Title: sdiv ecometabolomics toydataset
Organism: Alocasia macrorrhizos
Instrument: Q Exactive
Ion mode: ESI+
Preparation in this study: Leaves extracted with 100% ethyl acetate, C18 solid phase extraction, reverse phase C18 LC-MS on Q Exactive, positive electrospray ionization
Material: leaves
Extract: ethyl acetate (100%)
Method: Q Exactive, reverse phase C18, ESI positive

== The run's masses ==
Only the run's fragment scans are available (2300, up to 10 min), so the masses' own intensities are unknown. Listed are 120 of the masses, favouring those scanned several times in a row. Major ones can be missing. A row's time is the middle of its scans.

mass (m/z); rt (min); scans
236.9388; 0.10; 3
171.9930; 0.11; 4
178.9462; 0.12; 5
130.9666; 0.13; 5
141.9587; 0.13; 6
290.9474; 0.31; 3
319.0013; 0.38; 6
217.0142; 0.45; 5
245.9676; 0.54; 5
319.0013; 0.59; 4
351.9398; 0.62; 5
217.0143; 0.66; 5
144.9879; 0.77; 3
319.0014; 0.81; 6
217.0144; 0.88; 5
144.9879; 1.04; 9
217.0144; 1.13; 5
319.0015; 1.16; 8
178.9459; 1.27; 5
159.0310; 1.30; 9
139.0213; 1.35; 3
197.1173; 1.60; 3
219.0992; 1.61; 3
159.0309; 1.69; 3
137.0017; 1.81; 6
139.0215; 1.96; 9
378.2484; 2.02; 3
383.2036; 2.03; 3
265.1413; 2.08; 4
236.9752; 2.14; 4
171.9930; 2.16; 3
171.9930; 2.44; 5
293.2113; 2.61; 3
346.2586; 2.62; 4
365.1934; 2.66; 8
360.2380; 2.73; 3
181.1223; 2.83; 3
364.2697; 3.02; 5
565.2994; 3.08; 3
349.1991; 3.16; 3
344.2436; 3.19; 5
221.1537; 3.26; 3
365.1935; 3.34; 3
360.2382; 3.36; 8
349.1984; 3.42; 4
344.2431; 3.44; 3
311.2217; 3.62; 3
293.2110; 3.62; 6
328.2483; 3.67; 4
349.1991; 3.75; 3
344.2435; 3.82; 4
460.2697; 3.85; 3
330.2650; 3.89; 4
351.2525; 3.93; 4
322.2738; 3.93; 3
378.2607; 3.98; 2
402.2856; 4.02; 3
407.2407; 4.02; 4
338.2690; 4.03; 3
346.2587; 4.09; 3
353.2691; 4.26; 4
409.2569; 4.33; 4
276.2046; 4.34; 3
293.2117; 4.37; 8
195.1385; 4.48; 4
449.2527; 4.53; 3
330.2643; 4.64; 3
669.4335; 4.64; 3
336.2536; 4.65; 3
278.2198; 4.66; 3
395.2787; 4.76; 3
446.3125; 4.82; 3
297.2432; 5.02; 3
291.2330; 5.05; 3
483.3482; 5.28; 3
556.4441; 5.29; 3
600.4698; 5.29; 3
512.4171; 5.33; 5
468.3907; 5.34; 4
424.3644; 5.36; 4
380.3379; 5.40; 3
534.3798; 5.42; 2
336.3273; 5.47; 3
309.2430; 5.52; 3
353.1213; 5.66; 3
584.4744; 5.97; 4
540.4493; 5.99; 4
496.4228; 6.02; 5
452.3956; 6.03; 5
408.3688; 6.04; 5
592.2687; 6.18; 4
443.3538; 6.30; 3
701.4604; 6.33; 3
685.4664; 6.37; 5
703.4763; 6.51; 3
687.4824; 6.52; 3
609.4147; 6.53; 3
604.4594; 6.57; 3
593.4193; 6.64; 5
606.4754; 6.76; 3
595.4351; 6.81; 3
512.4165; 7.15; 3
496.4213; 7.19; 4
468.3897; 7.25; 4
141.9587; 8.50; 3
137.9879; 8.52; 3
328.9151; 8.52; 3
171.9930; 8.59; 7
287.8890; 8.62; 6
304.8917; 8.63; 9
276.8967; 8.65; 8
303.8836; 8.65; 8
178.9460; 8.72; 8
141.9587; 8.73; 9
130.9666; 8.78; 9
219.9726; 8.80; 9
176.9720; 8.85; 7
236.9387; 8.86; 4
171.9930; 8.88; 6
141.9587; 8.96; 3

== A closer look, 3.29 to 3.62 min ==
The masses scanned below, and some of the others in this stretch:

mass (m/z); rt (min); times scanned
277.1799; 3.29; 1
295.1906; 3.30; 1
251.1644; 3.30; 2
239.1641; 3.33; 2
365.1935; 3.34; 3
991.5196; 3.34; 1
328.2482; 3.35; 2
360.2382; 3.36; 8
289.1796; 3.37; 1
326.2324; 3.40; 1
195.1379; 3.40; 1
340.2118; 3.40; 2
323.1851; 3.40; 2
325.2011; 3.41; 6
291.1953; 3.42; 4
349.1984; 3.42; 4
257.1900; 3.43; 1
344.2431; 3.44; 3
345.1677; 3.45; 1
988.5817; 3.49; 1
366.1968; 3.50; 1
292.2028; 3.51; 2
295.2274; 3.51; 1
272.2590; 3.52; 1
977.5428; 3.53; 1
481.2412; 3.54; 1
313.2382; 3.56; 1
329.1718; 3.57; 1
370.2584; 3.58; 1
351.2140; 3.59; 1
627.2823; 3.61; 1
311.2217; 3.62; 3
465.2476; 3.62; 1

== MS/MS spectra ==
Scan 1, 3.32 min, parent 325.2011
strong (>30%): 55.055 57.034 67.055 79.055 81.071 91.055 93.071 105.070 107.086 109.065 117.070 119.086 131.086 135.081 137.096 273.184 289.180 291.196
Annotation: Composition C18H29O5+; not identified further. Confidence 0.99.
Peaks:
55.055: C4H7+
57.034: C3H5O+
67.055: C5H7+
79.055: C6H7+
81.071: C6H9+
91.055: C7H7+
93.071: C7H9+
105.070: C8H9+
107.086: C8H11+
109.065: C7H9O+
117.070: C9H9+
119.086: C9H11+
131.086: C10H11+
135.081: C9H11O+
137.096: C9H13O+
289.180: C18H25O3+ (2 H2O lost)

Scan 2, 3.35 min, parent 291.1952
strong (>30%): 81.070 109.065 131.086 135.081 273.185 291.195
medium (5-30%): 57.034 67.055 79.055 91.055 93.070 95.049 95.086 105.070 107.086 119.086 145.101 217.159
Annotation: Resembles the [M+H-2H2O]+ spectrum of FA 18:2;O3 (m/z 293.2111); the precursor differs by -H2. Ion formula C18H27O3+. The formula is firmer than the structure.
Peaks:
67.055: C5H7+
79.055: C6H7+
81.070: C6H9+
91.055: C7H7+
93.070: C7H9+
95.049: C6H7O+
95.086: C7H11+
105.070: C8H9+
107.086: C8H11+
109.065: C7H9O+
119.086: C9H11+
131.086: C10H11+
135.081: C9H11O+
145.101: C11H13+
273.185: C18H25O2+ (H2O lost)
291.195: C18H27O3+ (precursor)

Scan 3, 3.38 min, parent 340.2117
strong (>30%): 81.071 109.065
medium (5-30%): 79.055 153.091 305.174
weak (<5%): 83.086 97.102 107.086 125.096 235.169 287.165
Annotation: Composition C18H30NO5+; not identified further. Another ion of the same compound would help confirm this. Confidence 0.94.
Peaks:
79.055: C6H7+
81.071: C6H9+
97.102: C7H13+
109.065: C7H9O+
153.091: C9H13O2+
305.174: C18H25O4+ (H2O + NH3 lost)

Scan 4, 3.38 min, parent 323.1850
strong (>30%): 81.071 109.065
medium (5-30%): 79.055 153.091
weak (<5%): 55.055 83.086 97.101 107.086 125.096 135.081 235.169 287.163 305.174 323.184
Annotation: Likely formula C18H26O5 ([M+H]+, ion C18H27O5+). Confidence 0.73.
Peaks:
79.055: C6H7+
81.071: C6H9+
109.065: C7H9O+
153.091: C9H13O2+
305.174: C18H25O4+ (H2O lost)
323.184: C18H27O5+ (precursor)

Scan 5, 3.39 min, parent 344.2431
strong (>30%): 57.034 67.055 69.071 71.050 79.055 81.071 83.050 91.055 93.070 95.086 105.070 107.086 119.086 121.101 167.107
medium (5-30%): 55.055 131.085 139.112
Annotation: Likely formula C18H30O5 ([M+NH4]+, ion C18H34NO5+). Confidence 0.97.
Peaks:
55.055: C4H7+
57.034: C3H5O+
67.055: C5H7+
69.071: C5H9+
71.050: C4H7O+
79.055: C6H7+
81.071: C6H9+
83.050: C5H7O+
91.055: C7H7+
93.070: C7H9+
95.086: C7H11+
105.070: C8H9+
107.086: C8H11+
119.086: C9H11+
121.101: C9H13+
131.085: C10H11+
139.112: C9H15O+
167.107: C10H15O2+

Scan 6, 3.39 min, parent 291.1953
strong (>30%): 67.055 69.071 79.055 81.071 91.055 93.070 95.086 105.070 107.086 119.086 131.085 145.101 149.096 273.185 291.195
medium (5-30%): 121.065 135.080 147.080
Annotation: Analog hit: FA 18:2;O3 | [M+H-2H2O]+ | delta -2.0157 | -H2. Ion formula C18H27O3+. The scaffold is a hypothesis.
Peaks:
67.055: C5H7+
69.071: C5H9+
79.055: C6H7+
81.071: C6H9+
91.055: C7H7+
93.070: C7H9+
95.086: C7H11+
105.070: C8H9+
107.086: C8H11+
119.086: C9H11+
121.065: C8H9O+
131.085: C10H11+
135.080: C9H11O+
145.101: C11H13+
147.080: C10H11O+
149.096: C10H13O+
273.185: C18H25O2+ (H2O lost)
291.195: C18H27O3+ (precursor)

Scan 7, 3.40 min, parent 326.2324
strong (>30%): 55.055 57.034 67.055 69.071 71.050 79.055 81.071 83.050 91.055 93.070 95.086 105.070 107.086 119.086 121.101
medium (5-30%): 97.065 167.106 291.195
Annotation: Likely formula C18H28O4 ([M+NH4]+, ion C18H32NO4+). Confidence 0.82.
Peaks:
55.055: C4H7+
57.034: C3H5O+
67.055: C5H7+
69.071: C5H9+
71.050: C4H7O+
79.055: C6H7+
81.071: C6H9+
83.050: C5H7O+
91.055: C7H7+
93.070: C7H9+
95.086: C7H11+
97.065: C6H9O+
105.070: C8H9+
107.086: C8H11+
119.086: C9H11+
121.101: C9H13+
167.106: C10H15O2+
291.195: C18H27O3+ (H2O + NH3 lost)

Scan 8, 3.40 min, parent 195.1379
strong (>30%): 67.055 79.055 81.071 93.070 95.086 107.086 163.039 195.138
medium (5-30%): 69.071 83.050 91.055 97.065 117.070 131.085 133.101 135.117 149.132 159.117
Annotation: Composition C12H19O2+; not identified further. Confidence 1.00.
Peaks:
67.055: C5H7+
69.071: C5H9+
79.055: C6H7+
81.071: C6H9+
83.050: C5H7O+
91.055: C7H7+
93.070: C7H9+
95.086: C7H11+
97.065: C6H9O+ (C6H10O lost)
107.086: C8H11+ (C4H8O2 lost)
117.070: C9H9+
131.085: C10H11+
133.101: C10H13+ (C2H6O2 lost)
135.117: C10H15+ (C2H4O2 lost)
149.132: C11H17+ (CH2O2 lost)
159.117: C12H15+ (2 H2O lost)
195.138: C12H19O2+ (precursor)

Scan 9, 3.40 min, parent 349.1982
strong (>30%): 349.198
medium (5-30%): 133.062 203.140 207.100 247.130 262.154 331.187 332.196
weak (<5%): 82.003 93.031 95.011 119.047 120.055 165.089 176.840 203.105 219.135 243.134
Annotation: Appears at about the same time as scan 5, and the two masses fit one molecule, C18H30O5, as [M+NH4]+ there and [M+Na]+ here. So this ion is probably C18H30NaO5+.
Peaks:
93.031: C4H6NaO+
95.011: C3H4NaO2+
119.047: C6H8NaO+
133.062: C7H10NaO+
165.089: C8H14NaO2+
203.105: C11H16NaO2+
203.140: C12H20NaO+
207.100: C10H16NaO3+
219.135: C12H20NaO2+
247.130: C13H20NaO3+
331.187: C18H28NaO4+ (H2O lost)
349.198: C18H30NaO5+ (precursor)

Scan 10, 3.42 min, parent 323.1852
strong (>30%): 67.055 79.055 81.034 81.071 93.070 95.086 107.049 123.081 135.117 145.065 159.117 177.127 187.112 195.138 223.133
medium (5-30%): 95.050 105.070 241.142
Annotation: Composition C18H27O5+; not identified further. Confidence 0.99.
Peaks:
67.055: C5H7+
79.055: C6H7+
81.034: C5H5O+
81.071: C6H9+
93.070: C7H9+
95.050: C6H7O+
95.086: C7H11+
105.070: C8H9+
107.049: C7H7O+
123.081: C8H11O+
135.117: C10H15+
145.065: C10H9O+
159.117: C12H15+
177.127: C12H17O+
187.112: C13H15O+
195.138: C12H19O2+
223.133: C13H19O3+

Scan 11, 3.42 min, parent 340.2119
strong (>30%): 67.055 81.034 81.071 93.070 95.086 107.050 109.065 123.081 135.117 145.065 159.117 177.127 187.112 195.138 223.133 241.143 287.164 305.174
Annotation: Composition C18H30NO5+; not identified further. Confidence 0.95.
Peaks:
67.055: C5H7+
81.034: C5H5O+
81.071: C6H9+
93.070: C7H9+
95.086: C7H11+
107.050: C7H7O+
109.065: C7H9O+
123.081: C8H11O+
135.117: C10H15+
145.065: C10H9O+
159.117: C12H15+
177.127: C12H17O+
187.112: C13H15O+
195.138: C12H19O2+
223.133: C13H19O3+
241.143: C13H21O4+ (C5H9NO lost)
287.164: C18H23O3+ (2 H2O + NH3 lost)
305.174: C18H25O4+ (H2O + NH3 lost)

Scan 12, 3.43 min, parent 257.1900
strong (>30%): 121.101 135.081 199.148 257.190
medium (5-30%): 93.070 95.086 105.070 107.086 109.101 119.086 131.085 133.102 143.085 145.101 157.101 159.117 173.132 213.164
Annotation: Composition C18H25O+; not identified further. Confidence 1.00. Likely class: Prenol lipids.
Peaks:
93.070: C7H9+
95.086: C7H11+
105.070: C8H9+
107.086: C8H11+
109.101: C8H13+
119.086: C9H11+
121.101: C9H13+
131.085: C10H11+
133.102: C10H13+
135.081: C9H11O+
143.085: C11H11+
145.101: C11H13+
157.101: C12H13+
159.117: C12H15+ (C6H10O lost)
173.132: C13H17+ (C5H8O lost)
199.148: C15H19+ (C3H6O lost)
213.164: C16H21+ (C2H4O lost)
257.190: C18H25O+ (precursor)

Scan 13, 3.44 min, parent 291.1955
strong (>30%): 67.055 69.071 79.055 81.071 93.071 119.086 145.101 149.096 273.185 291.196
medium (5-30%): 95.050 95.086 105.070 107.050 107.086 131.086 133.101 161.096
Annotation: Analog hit: FA 18:3;O2 | [M+H-H2O]+ | delta -2.0157 | -H2. That gives C18H27O3+. The formula is firmer than the structure.
Peaks:
67.055: C5H7+
69.071: C5H9+
79.055: C6H7+
81.071: C6H9+
93.071: C7H9+
95.050: C6H7O+
95.086: C7H11+
105.070: C8H9+
107.050: C7H7O+
107.086: C8H11+
119.086: C9H11+
131.086: C10H11+
133.101: C10H13+
145.101: C11H13+
149.096: C10H13O+
161.096: C11H13O+
273.185: C18H25O2+ (H2O lost)
291.196: C18H27O3+ (precursor)

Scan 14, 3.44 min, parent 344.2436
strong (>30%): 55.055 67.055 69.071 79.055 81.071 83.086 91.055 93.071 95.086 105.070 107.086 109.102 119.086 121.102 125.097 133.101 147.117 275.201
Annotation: Likely formula C18H30O5 ([M+NH4]+, ion C18H34NO5+). Confidence 0.96.
Peaks:
55.055: C4H7+
67.055: C5H7+
69.071: C5H9+
79.055: C6H7+
81.071: C6H9+
83.086: C6H11+
91.055: C7H7+
93.071: C7H9+
95.086: C7H11+
105.070: C8H9+
107.086: C8H11+
109.102: C8H13+
119.086: C9H11+
121.102: C9H13+
125.097: C8H13O+
133.101: C10H13+
147.117: C11H15+

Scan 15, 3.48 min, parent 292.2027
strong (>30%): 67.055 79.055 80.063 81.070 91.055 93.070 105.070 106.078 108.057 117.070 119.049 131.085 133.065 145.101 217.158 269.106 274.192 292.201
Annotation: Ion C16H26N3O2+; neutral C16H25N3O2, RDBE 6; structure open.
Peaks:
67.055: C5H7+
79.055: C6H7+
81.070: C6H9+
91.055: C7H7+
93.070: C7H9+
105.070: C8H9+
117.070: C9H9+
119.049: C8H7O+
131.085: C10H11+
133.065: C9H9O+
145.101: C11H13+
274.192: C16H24N3O+ (H2O lost)
292.201: C16H26N3O2+ (precursor)

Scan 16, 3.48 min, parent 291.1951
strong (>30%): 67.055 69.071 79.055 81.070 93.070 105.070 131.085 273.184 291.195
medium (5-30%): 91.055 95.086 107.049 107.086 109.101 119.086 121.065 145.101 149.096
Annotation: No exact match. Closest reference: FA 18:4;O ([M+H]+ 293.2111), shifted by -2.0157 (-H2). That gives C18H26O3 ([M+H]+). Suggests two fewer hydrogens (one more ring or double bond). The link is tentative.
Peaks:
67.055: C5H7+
69.071: C5H9+
79.055: C6H7+
81.070: C6H9+
91.055: C7H7+
93.070: C7H9+
95.086: C7H11+
105.070: C8H9+
107.049: C7H7O+
107.086: C8H11+
109.101: C8H13+
119.086: C9H11+
121.065: C8H9O+
131.085: C10H11+
145.101: C11H13+
149.096: C10H13O+
273.184: C18H25O2+ (H2O lost)
291.195: C18H27O3+ (precursor)

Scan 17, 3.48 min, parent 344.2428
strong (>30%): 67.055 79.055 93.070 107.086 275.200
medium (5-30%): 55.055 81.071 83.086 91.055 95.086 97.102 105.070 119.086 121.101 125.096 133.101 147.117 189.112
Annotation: Likely formula C18H30O5 ([M+NH4]+, ion C18H34NO5+). Confidence 0.95.
Peaks:
55.055: C4H7+
67.055: C5H7+
79.055: C6H7+
81.071: C6H9+
83.086: C6H11+
91.055: C7H7+
93.070: C7H9+
95.086: C7H11+
97.102: C7H13+
105.070: C8H9+
107.086: C8H11+
119.086: C9H11+
121.101: C9H13+
125.096: C8H13O+
133.101: C10H13+
147.117: C11H15+
189.112: C9H17O4+

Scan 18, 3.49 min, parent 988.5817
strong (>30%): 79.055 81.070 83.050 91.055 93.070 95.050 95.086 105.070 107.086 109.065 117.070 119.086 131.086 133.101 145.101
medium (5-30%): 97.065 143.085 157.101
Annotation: Fragments with one fitting formula: 133.101 C10H13+, 107.086 C8H11+, 105.070 C8H9+, 95.086 C7H11+, 93.070 C7H9+, 91.055 C7H7+, 81.070 C6H9+, 79.055 C6H7+. No formula scored well. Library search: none.

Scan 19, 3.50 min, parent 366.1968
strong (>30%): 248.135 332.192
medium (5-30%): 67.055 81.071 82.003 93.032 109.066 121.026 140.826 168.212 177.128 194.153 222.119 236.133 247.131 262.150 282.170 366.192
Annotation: Best ion formula, uncertain: C18H30NaO6+. The selected precursor is its M+1 isotope peak.

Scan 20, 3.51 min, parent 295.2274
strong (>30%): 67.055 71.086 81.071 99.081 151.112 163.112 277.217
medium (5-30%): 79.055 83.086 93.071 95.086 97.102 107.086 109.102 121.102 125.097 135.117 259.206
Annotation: Composition C18H31O3+; not identified further. Confidence 1.00.
Peaks:
67.055: C5H7+
71.086: C5H11+
79.055: C6H7+
81.071: C6H9+
83.086: C6H11+
93.071: C7H9+
95.086: C7H11+
97.102: C7H13+
99.081: C6H11O+
107.086: C8H11+
109.102: C8H13+
121.102: C9H13+
125.097: C8H13O+
135.117: C10H15+
151.112: C10H15O+
163.112: C11H15O+
259.206: C18H27O+ (2 H2O lost)
277.217: C18H29O2+ (H2O lost)

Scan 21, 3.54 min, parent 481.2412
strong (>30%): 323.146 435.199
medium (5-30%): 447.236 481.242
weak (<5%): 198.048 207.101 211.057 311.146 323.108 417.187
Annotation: Neutral losses: C2H6O to 435.199. Tentative formulas, best first: C23H38NaO9+ 0.24. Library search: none.

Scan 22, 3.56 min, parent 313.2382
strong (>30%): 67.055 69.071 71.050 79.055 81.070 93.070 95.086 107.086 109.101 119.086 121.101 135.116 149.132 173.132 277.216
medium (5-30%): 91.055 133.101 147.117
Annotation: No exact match. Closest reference: FA 18:2;O ([M+H]+ 297.2424), shifted by +15.9949 (+O). Formula C18H32O4, [M+H]+. Probably an extra oxygen (hydroxylated or oxidized form); the site is not known. The scaffold is a hypothesis.
Peaks:
67.055: C5H7+
69.071: C5H9+
71.050: C4H7O+
79.055: C6H7+
81.070: C6H9+
91.055: C7H7+
93.070: C7H9+
95.086: C7H11+
107.086: C8H11+
109.101: C8H13+
119.086: C9H11+
121.101: C9H13+
133.101: C10H13+
135.116: C10H15+
147.117: C11H15+
149.132: C11H17+
277.216: C18H29O2+ (2 H2O lost)

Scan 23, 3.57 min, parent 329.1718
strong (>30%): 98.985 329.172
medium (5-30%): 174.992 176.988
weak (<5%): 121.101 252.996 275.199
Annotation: Best ion formula, uncertain: C18H26NaO4+. A better scan would help confirm this. Confidence 0.71.

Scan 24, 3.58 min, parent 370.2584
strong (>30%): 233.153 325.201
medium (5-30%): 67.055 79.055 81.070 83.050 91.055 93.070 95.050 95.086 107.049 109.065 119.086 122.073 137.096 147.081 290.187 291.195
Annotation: Composition C20H36NO5+; not identified further. Confidence 0.99.
Peaks:
67.055: C5H7+
79.055: C6H7+
81.070: C6H9+
83.050: C5H7O+
91.055: C7H7+
93.070: C7H9+
95.050: C6H7O+
95.086: C7H11+
107.049: C7H7O+
109.065: C7H9O+
119.086: C9H11+
137.096: C9H13O+
147.081: C10H11O+
291.195: C18H27O3+
325.201: C18H29O5+ (C2H7N lost)

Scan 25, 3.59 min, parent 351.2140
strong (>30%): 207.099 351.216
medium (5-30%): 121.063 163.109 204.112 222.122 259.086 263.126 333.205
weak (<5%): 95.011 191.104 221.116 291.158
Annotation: Likely formula C18H32O5 ([M+Na]+, ion C18H32NaO5+). Confidence 0.95.
Peaks:
121.063: C6H10NaO+
163.109: C9H16NaO+
207.099: C10H16NaO3+
263.126: C13H20NaO4+ (C5H12O lost)
333.205: C18H30NaO4+ (H2O lost)
351.216: C18H32NaO5+ (precursor)

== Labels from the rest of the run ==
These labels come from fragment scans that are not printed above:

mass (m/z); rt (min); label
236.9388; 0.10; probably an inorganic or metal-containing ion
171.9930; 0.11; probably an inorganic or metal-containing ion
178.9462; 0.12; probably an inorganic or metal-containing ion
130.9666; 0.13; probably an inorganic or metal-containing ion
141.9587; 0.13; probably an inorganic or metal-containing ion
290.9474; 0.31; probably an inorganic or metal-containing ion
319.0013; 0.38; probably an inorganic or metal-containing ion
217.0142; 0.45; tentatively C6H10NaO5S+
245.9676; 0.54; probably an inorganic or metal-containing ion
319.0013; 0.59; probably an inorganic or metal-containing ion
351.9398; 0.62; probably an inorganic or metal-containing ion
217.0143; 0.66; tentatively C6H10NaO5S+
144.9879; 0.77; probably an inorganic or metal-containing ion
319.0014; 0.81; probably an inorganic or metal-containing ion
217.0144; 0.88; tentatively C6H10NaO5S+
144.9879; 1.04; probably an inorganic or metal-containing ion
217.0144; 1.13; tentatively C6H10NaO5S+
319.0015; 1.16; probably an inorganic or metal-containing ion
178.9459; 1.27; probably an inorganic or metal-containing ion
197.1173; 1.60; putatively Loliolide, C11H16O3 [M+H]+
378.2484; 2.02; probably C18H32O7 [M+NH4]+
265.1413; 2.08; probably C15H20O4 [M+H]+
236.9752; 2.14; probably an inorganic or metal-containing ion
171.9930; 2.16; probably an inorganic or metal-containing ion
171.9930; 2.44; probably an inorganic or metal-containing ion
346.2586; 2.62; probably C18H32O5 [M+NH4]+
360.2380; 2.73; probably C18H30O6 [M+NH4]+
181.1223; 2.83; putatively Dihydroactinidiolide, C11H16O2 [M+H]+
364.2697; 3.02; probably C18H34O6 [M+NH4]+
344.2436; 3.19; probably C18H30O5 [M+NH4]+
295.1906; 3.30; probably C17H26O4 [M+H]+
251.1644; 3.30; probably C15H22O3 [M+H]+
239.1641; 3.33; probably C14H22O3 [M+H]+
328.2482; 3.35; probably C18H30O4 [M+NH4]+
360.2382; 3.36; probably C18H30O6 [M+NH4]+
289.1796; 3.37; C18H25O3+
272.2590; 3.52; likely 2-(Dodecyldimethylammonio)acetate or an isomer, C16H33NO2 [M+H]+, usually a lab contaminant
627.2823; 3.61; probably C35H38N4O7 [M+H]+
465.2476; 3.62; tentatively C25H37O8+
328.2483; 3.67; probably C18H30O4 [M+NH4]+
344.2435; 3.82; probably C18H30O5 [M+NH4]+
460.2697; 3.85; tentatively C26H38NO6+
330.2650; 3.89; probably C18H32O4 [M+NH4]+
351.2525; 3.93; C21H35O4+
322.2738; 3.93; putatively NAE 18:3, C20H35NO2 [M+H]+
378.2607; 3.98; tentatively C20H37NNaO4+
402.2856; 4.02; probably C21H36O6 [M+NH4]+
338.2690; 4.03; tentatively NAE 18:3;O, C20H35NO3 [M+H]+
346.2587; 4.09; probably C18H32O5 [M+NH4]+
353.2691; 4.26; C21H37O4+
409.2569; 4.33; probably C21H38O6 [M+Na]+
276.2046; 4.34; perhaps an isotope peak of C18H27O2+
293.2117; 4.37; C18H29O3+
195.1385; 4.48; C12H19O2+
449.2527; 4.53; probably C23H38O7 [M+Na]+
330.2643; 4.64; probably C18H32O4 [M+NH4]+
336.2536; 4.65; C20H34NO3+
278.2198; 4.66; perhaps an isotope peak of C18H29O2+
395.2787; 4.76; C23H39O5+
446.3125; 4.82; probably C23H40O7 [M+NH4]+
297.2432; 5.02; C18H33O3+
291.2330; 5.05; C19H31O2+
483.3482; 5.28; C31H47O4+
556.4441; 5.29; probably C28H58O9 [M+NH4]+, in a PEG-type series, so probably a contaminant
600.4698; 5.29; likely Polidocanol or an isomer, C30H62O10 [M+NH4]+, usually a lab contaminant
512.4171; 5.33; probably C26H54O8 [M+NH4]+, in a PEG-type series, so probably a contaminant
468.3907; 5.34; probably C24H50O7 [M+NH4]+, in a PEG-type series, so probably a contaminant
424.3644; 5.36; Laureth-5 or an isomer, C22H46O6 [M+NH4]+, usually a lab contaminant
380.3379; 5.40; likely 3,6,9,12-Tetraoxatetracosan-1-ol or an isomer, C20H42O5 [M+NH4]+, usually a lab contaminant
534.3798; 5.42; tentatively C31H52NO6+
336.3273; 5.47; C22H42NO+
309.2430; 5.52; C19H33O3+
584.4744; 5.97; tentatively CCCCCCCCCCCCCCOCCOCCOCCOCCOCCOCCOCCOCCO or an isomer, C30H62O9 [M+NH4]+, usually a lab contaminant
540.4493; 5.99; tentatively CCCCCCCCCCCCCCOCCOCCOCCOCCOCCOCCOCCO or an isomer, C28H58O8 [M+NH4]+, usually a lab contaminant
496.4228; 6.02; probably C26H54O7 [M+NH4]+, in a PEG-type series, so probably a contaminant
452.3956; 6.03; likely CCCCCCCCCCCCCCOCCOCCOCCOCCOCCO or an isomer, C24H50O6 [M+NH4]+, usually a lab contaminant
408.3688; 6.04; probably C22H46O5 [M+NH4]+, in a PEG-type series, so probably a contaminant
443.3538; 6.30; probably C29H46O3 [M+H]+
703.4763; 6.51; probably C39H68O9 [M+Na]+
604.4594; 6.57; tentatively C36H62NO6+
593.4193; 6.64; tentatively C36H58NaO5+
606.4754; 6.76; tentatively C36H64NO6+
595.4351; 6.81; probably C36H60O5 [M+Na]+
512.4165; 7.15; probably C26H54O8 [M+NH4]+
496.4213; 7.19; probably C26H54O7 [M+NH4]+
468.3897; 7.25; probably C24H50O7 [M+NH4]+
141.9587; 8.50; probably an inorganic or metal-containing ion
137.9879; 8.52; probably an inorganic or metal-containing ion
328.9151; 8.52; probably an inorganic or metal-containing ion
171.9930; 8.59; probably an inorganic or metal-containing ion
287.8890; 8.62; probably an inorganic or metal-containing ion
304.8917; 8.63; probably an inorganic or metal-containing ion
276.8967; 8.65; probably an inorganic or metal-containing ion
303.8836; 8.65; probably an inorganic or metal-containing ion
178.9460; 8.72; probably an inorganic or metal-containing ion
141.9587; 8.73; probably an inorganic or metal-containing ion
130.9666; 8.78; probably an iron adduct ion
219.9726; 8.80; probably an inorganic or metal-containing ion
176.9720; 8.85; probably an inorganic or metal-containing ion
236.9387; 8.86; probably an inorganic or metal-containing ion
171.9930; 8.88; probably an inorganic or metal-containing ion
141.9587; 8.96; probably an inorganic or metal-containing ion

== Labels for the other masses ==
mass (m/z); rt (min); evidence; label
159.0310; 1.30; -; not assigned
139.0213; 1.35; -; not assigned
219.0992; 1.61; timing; probably [M+Na]+ of the molecule that gives 197.1173 (putatively Loliolide)
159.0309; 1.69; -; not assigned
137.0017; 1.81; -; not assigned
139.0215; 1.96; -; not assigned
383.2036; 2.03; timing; probably [M+Na]+ of the molecule that gives 378.2484 (C18H32O7)
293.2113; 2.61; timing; probably [M+H-2H2O]+ of the molecule that gives 346.2586 (C18H32O5)
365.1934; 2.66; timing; probably [M+Na]+ of the molecule that gives 360.2380 (C18H30O6)
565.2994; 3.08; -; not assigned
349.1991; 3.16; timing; probably [M+Na]+ of the molecule that gives 344.2436 (C18H30O5)
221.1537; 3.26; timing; probably [M+H-H2O]+ of the molecule that gives 239.1641 (C14H22O3)
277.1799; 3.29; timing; probably [M+H-H2O]+ of the molecule that gives 295.1906 (C17H26O4)
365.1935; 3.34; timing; probably [M+Na]+ of the molecule that gives 360.2382 (C18H30O6)
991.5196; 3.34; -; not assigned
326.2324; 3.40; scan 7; probably C18H28O4 [M+NH4]+
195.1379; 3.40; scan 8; C12H19O2+
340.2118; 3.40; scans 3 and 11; probably C18H30NO5+
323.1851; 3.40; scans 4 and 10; probably C18H26O5 [M+H]+
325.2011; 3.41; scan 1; C18H29O5+
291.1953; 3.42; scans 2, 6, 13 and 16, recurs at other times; probably C18H26O3 [M+H]+ (perhaps background, or a peak's tail)
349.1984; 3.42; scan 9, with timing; probably [M+Na]+ of the molecule that gives 344.2431 (C18H30O5)
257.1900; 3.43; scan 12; C18H25O+
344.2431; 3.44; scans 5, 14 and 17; probably C18H30O5 [M+NH4]+
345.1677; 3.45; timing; probably [M+Na]+ of the molecule that gives 323.1851 (C18H26O5)
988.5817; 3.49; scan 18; not assigned
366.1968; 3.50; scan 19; perhaps an isotope peak of C18H30NaO6+
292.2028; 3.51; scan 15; C16H26N3O2+
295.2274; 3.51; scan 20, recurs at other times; C18H31O3+ (perhaps background, or a peak's tail)
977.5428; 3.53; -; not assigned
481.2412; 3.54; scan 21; not assigned
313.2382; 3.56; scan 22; probably C18H32O4 [M+H]+
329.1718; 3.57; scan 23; tentatively C18H26NaO4+
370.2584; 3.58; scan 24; C20H36NO5+
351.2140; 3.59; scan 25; probably C18H32O5 [M+Na]+
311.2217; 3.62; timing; probably [M+H]+ of the molecule that gives 328.2483 (C18H30O4)
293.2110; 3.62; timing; probably [M+H-H2O]+ of the molecule that gives 328.2483 (C18H30O4)
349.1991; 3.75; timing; probably [M+Na]+ of the molecule that gives 344.2435 (C18H30O5)
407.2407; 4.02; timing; probably [M+Na]+ of the molecule that gives 402.2856 (C21H36O6)
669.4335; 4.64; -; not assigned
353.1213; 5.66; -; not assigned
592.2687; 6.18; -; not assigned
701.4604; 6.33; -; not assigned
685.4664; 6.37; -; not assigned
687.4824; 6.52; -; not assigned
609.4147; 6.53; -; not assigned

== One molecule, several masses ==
- At 1.60 min, 2 masses probably come from one molecule, putatively Loliolide (C11H16O3): 197.1173 [M+H]+ and 219.0992 [M+Na]+.
- At 2.02 min, 2 masses probably come from one molecule, C18H32O7: 378.2484 [M+NH4]+ and 383.2036 [M+Na]+.
- At 2.62 min, 2 masses probably come from one molecule, C18H32O5: 346.2586 [M+NH4]+ and 293.2113 [M+H-2H2O]+.
- At 2.73 min, 2 masses probably come from one molecule, C18H30O6: 360.2380 [M+NH4]+ and 365.1934 [M+Na]+.
- At 3.19 min, 2 masses probably come from one molecule, C18H30O5: 344.2436 [M+NH4]+ and 349.1991 [M+Na]+.
- At 3.30 min, 2 masses probably come from one molecule, C17H26O4: 295.1906 [M+H]+ and 277.1799 [M+H-H2O]+.
- At 3.33 min, 2 masses probably come from one molecule, C14H22O3: 239.1641 [M+H]+ and 221.1537 [M+H-H2O]+.
- At 3.36 min, 2 masses probably come from one molecule, C18H30O6: 360.2382 [M+NH4]+ and 365.1935 [M+Na]+.
- At 3.40 min, 2 masses probably come from one molecule, C18H26O5: 323.1851 [M+H]+ and 345.1677 [M+Na]+.
- At 3.44 min, 2 masses probably come from one molecule, C18H30O5: 344.2431 [M+NH4]+ and 349.1984 [M+Na]+.
- At 3.67 min, 3 masses probably come from one molecule, C18H30O4: 328.2483 [M+NH4]+, 311.2217 [M+H]+ and 293.2110 [M+H-H2O]+.
- At 3.82 min, 2 masses probably come from one molecule, C18H30O5: 344.2435 [M+NH4]+ and 349.1991 [M+Na]+.
- At 4.02 min, 2 masses probably come from one molecule, C21H36O6: 402.2856 [M+NH4]+ and 407.2407 [M+Na]+.